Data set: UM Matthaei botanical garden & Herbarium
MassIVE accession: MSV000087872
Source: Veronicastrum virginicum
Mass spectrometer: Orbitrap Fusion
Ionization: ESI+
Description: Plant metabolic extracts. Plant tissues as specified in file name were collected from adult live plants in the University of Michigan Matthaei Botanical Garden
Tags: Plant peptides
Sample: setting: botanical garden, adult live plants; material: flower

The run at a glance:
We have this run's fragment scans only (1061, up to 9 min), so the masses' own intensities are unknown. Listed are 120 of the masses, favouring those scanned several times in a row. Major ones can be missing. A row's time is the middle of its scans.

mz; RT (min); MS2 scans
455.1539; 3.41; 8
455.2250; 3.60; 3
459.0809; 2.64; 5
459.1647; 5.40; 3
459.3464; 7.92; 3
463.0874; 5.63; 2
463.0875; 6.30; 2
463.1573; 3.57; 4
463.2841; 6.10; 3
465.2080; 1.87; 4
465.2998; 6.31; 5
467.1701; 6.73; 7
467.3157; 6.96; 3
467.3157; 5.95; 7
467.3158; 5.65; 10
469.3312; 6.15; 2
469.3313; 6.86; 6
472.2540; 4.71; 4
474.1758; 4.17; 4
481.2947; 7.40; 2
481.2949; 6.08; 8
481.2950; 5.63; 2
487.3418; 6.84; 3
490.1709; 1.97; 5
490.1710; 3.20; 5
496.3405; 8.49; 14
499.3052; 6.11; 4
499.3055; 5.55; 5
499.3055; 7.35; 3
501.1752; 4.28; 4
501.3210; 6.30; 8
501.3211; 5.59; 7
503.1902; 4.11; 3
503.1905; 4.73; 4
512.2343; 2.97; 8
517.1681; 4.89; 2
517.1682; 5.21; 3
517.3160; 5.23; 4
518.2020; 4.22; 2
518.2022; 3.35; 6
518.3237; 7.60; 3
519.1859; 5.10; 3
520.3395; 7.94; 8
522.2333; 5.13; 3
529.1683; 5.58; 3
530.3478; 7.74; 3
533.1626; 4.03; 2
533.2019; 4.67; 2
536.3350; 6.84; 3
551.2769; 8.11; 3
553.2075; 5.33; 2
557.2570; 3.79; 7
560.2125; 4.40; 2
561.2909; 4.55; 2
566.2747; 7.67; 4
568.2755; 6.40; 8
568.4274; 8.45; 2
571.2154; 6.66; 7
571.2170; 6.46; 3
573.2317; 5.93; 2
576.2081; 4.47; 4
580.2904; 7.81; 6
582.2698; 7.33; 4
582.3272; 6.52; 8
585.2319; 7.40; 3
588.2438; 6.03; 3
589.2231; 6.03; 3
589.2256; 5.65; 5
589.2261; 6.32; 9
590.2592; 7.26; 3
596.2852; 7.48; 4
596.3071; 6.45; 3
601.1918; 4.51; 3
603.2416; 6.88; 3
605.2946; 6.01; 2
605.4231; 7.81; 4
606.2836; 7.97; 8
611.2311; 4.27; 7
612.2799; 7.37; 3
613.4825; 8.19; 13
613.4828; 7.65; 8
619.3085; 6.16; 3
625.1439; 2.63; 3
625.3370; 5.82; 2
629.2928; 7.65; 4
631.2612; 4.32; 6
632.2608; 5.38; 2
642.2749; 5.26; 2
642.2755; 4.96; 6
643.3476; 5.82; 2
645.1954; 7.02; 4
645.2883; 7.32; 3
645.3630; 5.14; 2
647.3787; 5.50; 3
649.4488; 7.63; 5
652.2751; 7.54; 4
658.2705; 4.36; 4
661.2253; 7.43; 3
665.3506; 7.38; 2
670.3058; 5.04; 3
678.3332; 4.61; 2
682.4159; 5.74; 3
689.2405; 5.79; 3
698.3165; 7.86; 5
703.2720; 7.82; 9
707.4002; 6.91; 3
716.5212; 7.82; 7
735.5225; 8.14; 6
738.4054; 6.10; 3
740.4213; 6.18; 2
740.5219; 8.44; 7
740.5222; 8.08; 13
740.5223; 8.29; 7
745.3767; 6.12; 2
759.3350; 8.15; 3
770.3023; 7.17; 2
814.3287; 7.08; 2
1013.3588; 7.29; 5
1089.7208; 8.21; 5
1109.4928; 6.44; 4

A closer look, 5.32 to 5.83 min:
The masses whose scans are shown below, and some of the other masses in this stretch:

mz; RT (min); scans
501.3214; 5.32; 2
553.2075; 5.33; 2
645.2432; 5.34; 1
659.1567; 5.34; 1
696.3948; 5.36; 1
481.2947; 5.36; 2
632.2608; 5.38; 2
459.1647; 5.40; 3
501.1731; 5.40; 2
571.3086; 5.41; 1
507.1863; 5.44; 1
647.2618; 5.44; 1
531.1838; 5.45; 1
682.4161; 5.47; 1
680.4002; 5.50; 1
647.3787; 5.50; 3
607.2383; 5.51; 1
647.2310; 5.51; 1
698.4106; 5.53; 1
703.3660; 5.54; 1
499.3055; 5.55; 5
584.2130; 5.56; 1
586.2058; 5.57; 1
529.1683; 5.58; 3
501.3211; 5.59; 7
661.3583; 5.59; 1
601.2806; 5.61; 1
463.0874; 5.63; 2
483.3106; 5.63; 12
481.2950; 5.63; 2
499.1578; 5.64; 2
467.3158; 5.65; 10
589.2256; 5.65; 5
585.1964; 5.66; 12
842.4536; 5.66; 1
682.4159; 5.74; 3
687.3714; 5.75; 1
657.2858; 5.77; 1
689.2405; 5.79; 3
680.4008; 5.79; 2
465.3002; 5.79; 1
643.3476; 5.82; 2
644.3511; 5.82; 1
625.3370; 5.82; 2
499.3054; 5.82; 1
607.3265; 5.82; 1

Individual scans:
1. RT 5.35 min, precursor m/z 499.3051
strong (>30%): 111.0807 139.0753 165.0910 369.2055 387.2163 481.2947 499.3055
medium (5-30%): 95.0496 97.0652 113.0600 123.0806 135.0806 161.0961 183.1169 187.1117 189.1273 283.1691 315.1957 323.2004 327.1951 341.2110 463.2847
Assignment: Fragment formulas: 481.2947 C30H41O5+, 139.0753 C8H11O2+, 111.0807 C7H11O+. Composition C30H43O6+; not identified further. (p = 1.00) Likely class: Steroids and steroid derivatives.

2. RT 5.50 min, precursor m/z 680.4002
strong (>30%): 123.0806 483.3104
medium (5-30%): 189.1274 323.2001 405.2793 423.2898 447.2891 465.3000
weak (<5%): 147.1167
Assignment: Peaks explained: 483.3104 C30H43O5+, 123.0806 C8H11O+. Ion C36H58NO11+, likely [M+NH4]+ of C36H54O11; structure open. (p = 0.99). Likely class: Steroids and steroid derivatives.
Structure candidates for C36H54O11 [M+NH4]+, most likely first:
  PicfeltarraeninX, CC(C)C1=CC(=O)C(C)(C2C(O)CC3(C)C4CC=C5C(CC(OC6OC(CO)C(O)C(O)C6O)C(O)C5(C)C)C4(C)C(=O)CC23C)O1 (0.06)
  C=C(C)C=CC(O)C(C)(O)C1C(O)CC2(C)C3CC=C4C(CC(OC5OC(CO)C(O)C(O)C5O)C(=O)C4(C)C)C3(C)C(=O)CC12C (in silico) (0.05)
  CC(C)(O)CCC(=O)C(C)(O)C1CCC2(C)C3CC=C4C(C=C(OC5OC(CO)C(O)C(O)C5O)C(=O)C4(C)C)C3(C)C(=O)CC12C (0.04)
  none of these (0.85)

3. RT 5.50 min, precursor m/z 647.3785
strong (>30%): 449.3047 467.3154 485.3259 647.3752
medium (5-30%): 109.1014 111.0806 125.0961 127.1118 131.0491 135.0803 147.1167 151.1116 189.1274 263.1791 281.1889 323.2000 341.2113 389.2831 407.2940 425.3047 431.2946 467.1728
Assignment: Composition C36H55O10+; not identified further. (p = 0.98)

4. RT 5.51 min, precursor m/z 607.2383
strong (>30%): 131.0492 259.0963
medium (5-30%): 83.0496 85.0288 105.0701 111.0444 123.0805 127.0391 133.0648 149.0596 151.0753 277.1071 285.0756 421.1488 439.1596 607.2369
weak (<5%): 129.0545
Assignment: Assigned ions: 439.1596 C21H27O10+, 421.1488 C21H25O9+, 285.0756 C16H13O5+, 259.0963 C15H15O4+, 151.0753 C9H11O2+, 111.0444 C6H7O2+. Ion C30H39O13+, likely [M+H]+ of C30H38O13; structure open. (p = 0.76)

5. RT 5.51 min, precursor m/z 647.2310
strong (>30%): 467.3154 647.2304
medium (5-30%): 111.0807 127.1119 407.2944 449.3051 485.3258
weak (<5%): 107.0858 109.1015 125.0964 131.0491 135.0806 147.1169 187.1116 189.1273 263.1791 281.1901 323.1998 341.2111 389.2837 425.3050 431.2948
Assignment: Small ions: 147.1169 C11H15+, 125.0964 C8H13O+, 111.0807 C7H11O+, 109.1015 C8H13+, 107.0858 C8H11+. Formula: undetermined. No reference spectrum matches.

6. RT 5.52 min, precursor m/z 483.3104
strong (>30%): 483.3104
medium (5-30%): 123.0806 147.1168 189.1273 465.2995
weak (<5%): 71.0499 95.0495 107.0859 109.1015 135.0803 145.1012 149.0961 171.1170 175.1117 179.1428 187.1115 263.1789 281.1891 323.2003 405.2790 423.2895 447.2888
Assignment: Fragments: 189.1273 C13H17O+, 123.0806 C8H11O+. Composition C30H43O5+; not identified further. (p = 1.00) Likely class: Steroids and steroid derivatives. Possibly formed in the source.

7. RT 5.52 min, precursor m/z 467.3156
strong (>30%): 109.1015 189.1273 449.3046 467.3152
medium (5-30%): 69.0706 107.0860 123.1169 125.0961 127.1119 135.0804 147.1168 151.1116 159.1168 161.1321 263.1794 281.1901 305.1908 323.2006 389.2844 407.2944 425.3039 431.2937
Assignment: Peaks explained: 449.3046 C30H41O3+, 407.2944 C28H39O2+, 189.1273 C13H17O+, 151.1116 C10H15O+, 147.1168 C11H15+, 109.1015 C8H13+. Composition C30H43O4+; not identified further. (p = 0.99) Likely class: Steroids and steroid derivatives.

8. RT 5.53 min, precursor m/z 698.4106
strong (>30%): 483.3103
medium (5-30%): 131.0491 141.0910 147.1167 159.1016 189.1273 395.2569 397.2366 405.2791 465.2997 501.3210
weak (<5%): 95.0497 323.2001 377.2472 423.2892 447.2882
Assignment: Fragment formulas: 501.3210 C30H45O6+, 323.2001 C22H27O2+, 189.1273 C13H17O+, 159.1016 C8H15O3+, 147.1167 C11H15+, 141.0910 C8H13O2+. Ion C36H60NO12+, likely [M+NH4]+ of C36H56O12; structure open. Some main peaks are unassigned, so the spectrum may be mixed.

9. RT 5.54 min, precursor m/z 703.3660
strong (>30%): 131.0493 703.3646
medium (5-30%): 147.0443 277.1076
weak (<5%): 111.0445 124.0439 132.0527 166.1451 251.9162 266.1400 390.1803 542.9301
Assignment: Elutes with scan 8, and together they fit one molecule, C36H56O12, as [M+NH4]+ there and [M+Na]+ here. The ion is then C36H56NaO12+.

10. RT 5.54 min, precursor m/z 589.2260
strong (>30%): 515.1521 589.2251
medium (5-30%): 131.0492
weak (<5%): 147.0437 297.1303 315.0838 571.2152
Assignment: Assigned product ions: 571.2152 C28H36NaO11+, 515.1521 C24H28NaO11+, 315.0838 C15H16NaO6+, 297.1303 C13H22NaO6+, 147.0437 C9H7O2+. Ion C28H38NaO12+, likely [M+Na]+ of C28H38O12; structure open. (p = 0.94)

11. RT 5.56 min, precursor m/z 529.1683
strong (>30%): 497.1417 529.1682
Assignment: Precursor loses CH4O to 497.1417. Ion formula probably C25H30NaO11+. This ion alone may not settle the call. (p = 0.90)

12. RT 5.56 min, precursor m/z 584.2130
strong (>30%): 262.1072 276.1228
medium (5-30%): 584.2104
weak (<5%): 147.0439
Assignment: Tentative formulas, best first: C30H34NO11+, score 0.69. Under C30H34NO11+: assigned product ions: 276.1228 C15H18NO4+, 262.1072 C14H16NO4+, 147.0439 C9H7O2+. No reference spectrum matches.

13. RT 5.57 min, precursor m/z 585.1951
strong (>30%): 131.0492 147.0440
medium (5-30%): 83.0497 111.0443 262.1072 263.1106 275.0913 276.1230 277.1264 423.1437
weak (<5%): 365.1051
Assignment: Fragment formulas: 147.0440 C9H7O2+, 83.0497 C5H7O+. Composition C30H33O12+; not identified further. (p = 0.99)

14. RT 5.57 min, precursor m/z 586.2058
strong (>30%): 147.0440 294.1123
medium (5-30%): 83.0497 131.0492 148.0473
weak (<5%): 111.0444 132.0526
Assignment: Assigned product ions: 294.1123 C18H16NO3+, 147.0440 C9H7O2+. Ion formula probably C33H32NO9+. (p = 0.63)

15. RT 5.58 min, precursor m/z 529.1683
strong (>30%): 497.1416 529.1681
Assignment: Precursor loses CH4O to 497.1416. Ion formula probably C25H30NaO11+. This ion alone may not settle the call. (p = 0.89)

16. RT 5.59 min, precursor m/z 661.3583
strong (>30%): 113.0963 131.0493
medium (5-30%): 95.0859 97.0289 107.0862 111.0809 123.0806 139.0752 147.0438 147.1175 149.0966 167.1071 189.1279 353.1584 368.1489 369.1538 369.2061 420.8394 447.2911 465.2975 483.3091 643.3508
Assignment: Assigned ions: 483.3091 C30H43O5+, 189.1279 C13H17O+, 167.1071 C10H15O2+, 123.0806 C8H11O+, 113.0963 C7H13O+, 111.0809 C7H11O+. Ion formula probably C36H53O11+. (p = 0.84) Likely class: Steroids and steroid derivatives.

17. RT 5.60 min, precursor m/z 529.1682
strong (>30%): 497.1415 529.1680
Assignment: Precursor loses CH4O to 497.1415. Ion formula probably C25H30NaO11+. This ion alone may not settle the call. (p = 0.89)

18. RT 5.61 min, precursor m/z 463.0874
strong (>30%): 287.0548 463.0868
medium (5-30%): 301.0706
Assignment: Precursor loses C6H8O6 to 287.0548. Peaks explained: 301.0706 C16H13O6+, 287.0548 C15H11O6+. Ion C21H19O12+, likely [M+H]+ of C21H18O12; structure open. (p = 0.73). Likely class: Flavonoids.
Structure candidates, most likely first:
  Scutellarein-7-glucuronide, O=C(O)C1OC(Oc2cc3oc(-c4ccc(O)cc4)cc(=O)c3c(O)c2O)C(O)C(O)C1O as [M+H]+ (0.16)
  Luteolin 7-glucuronide, O=C(O)C1OC(Oc2cc(O)c3c(=O)cc(-c4ccc(O)c(O)c4)oc3c2)C(O)C(O)C1O as [M+H]+ (0.12)
  O=C(O)C1OC(Oc2cc3c(O)cc(O)cc3[o+]c2-c2ccc(O)c(O)c2)C(O)C(O)C1O as [M]+ (0.06)
  Luteolin 3'-o-glucuronide, O=C(O)C1OC(Oc2cc(-c3cc(=O)c4c(O)cc(O)cc4o3)ccc2O)C(O)C(O)C1O as [M+H]+ (0.06)
  O=C(O)C1OC(Oc2cc(O)c3cc(O)c(-c4ccc(O)c(O)c4)[o+]c3c2)C(O)C(O)C1O as [M]+ (0.05)
  none of these (0.55)

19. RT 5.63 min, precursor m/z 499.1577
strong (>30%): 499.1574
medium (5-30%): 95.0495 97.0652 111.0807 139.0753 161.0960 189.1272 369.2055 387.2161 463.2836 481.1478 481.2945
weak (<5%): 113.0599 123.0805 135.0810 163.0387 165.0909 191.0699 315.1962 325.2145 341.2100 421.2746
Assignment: Precursor loses H2O to 481.1478. Peaks explained: 139.0753 C8H11O2+, 111.0807 C7H11O+, 97.0652 C6H9O+, 95.0495 C6H7O+. Ion formula probably C24H28NaO10+. (p = 0.65)

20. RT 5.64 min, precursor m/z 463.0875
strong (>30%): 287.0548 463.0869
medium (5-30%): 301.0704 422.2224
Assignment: Fragments: 301.0704 C16H13O6+, 287.0548 C15H11O6+. Composition C21H19O12+; not identified further. (p = 0.97) Likely class: Flavonoids.

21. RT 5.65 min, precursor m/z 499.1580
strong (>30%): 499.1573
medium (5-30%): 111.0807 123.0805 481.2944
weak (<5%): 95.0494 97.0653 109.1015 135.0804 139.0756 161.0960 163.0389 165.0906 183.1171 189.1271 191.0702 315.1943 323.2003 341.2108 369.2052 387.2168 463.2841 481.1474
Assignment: Precursor loses H2O to 481.1474. Assigned ions: 481.1474 C24H26NaO9+, 123.0805 C8H11O+, 111.0807 C7H11O+. Ion formula probably C24H28NaO10+.

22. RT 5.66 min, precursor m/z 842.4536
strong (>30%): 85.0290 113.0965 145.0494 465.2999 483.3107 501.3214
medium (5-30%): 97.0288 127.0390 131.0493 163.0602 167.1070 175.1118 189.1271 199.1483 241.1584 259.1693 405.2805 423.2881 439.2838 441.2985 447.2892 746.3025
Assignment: Assigned product ions: 483.3107 C30H43O5+, 465.2999 C30H41O4+, 145.0494 C6H9O4+, 85.0290 C4H5O2+. Ion C42H68NO16+, likely [M+NH4]+ of C42H64O16; structure open. (p = 0.99) Likely class: Steroids and steroid derivatives.

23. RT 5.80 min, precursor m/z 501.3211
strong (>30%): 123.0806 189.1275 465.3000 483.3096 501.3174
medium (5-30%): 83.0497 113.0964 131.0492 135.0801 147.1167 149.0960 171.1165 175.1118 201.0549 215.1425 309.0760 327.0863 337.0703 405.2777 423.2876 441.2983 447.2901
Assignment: Precursor loses 2 H2O to 465.3000, 3 H2O to 447.2901. Peaks explained: 483.3096 C30H43O5+, 465.3000 C30H41O4+, 123.0806 C8H11O+. Ion C30H45O6+, likely [M+H]+ of C30H44O6; structure open. (p = 0.84) Likely class: Steroids and steroid derivatives.

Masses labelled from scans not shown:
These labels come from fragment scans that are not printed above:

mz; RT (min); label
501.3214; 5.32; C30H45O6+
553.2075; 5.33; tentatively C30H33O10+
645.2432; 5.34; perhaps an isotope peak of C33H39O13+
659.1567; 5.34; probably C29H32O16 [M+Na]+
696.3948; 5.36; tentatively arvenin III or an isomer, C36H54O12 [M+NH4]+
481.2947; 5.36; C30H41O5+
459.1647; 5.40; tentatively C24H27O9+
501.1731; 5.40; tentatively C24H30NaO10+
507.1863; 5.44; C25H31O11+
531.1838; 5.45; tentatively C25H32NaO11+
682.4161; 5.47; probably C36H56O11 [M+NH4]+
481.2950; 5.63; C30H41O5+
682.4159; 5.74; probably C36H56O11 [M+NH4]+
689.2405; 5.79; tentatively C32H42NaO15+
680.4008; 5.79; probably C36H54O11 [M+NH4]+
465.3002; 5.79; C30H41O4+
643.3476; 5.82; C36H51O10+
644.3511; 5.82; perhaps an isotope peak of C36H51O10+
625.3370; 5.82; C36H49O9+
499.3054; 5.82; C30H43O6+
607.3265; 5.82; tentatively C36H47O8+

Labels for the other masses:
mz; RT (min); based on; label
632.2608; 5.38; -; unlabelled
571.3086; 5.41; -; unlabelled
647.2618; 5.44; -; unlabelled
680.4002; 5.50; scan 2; probably C36H54O11 [M+NH4]+
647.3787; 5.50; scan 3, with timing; probably [M+H-H2O]+ of the molecule that gives 682.4161 (C36H56O11)
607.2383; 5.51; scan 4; probably C30H38O13 [M+H]+
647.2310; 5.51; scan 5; unlabelled
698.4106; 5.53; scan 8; probably C36H56O12 [M+NH4]+ (the spectrum may be mixed)
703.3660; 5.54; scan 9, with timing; probably [M+Na]+ of the molecule that gives 698.4106 (C36H56O12)
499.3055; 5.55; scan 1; C30H43O6+
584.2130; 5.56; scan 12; unlabelled
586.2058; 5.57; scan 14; tentatively C33H32NO9+
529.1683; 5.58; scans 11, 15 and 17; tentatively C25H30NaO11+
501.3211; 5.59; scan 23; probably C30H44O6 [M+H]+
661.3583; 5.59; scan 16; tentatively C36H53O11+
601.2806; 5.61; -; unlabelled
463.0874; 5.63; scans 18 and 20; probably C21H18O12 [M+H]+
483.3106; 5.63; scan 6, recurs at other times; C30H43O5+ (perhaps background, or a peak's tail)
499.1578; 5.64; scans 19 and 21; tentatively C24H28NaO10+
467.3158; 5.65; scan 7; C30H43O4+
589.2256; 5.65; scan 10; probably C28H38O12 [M+Na]+
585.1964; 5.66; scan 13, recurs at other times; C30H33O12+ (perhaps background, or a peak's tail)
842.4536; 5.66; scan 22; probably C42H64O16 [M+NH4]+
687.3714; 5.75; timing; probably [M+Na]+ of the molecule that gives 682.4159 (C36H56O11)
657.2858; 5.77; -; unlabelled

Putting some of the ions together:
- At 5.47 min, 2 masses probably come from one molecule, C36H56O11: 682.4161 [M+NH4]+ and 647.3787 [M+H-H2O]+.
- At 5.53 min, 2 masses probably come from one molecule, C36H56O12: 698.4106 [M+NH4]+ and 703.3660 [M+Na]+.
- At 5.74 min, 2 masses probably come from one molecule, C36H56O11: 682.4159 [M+NH4]+ and 687.3714 [M+Na]+.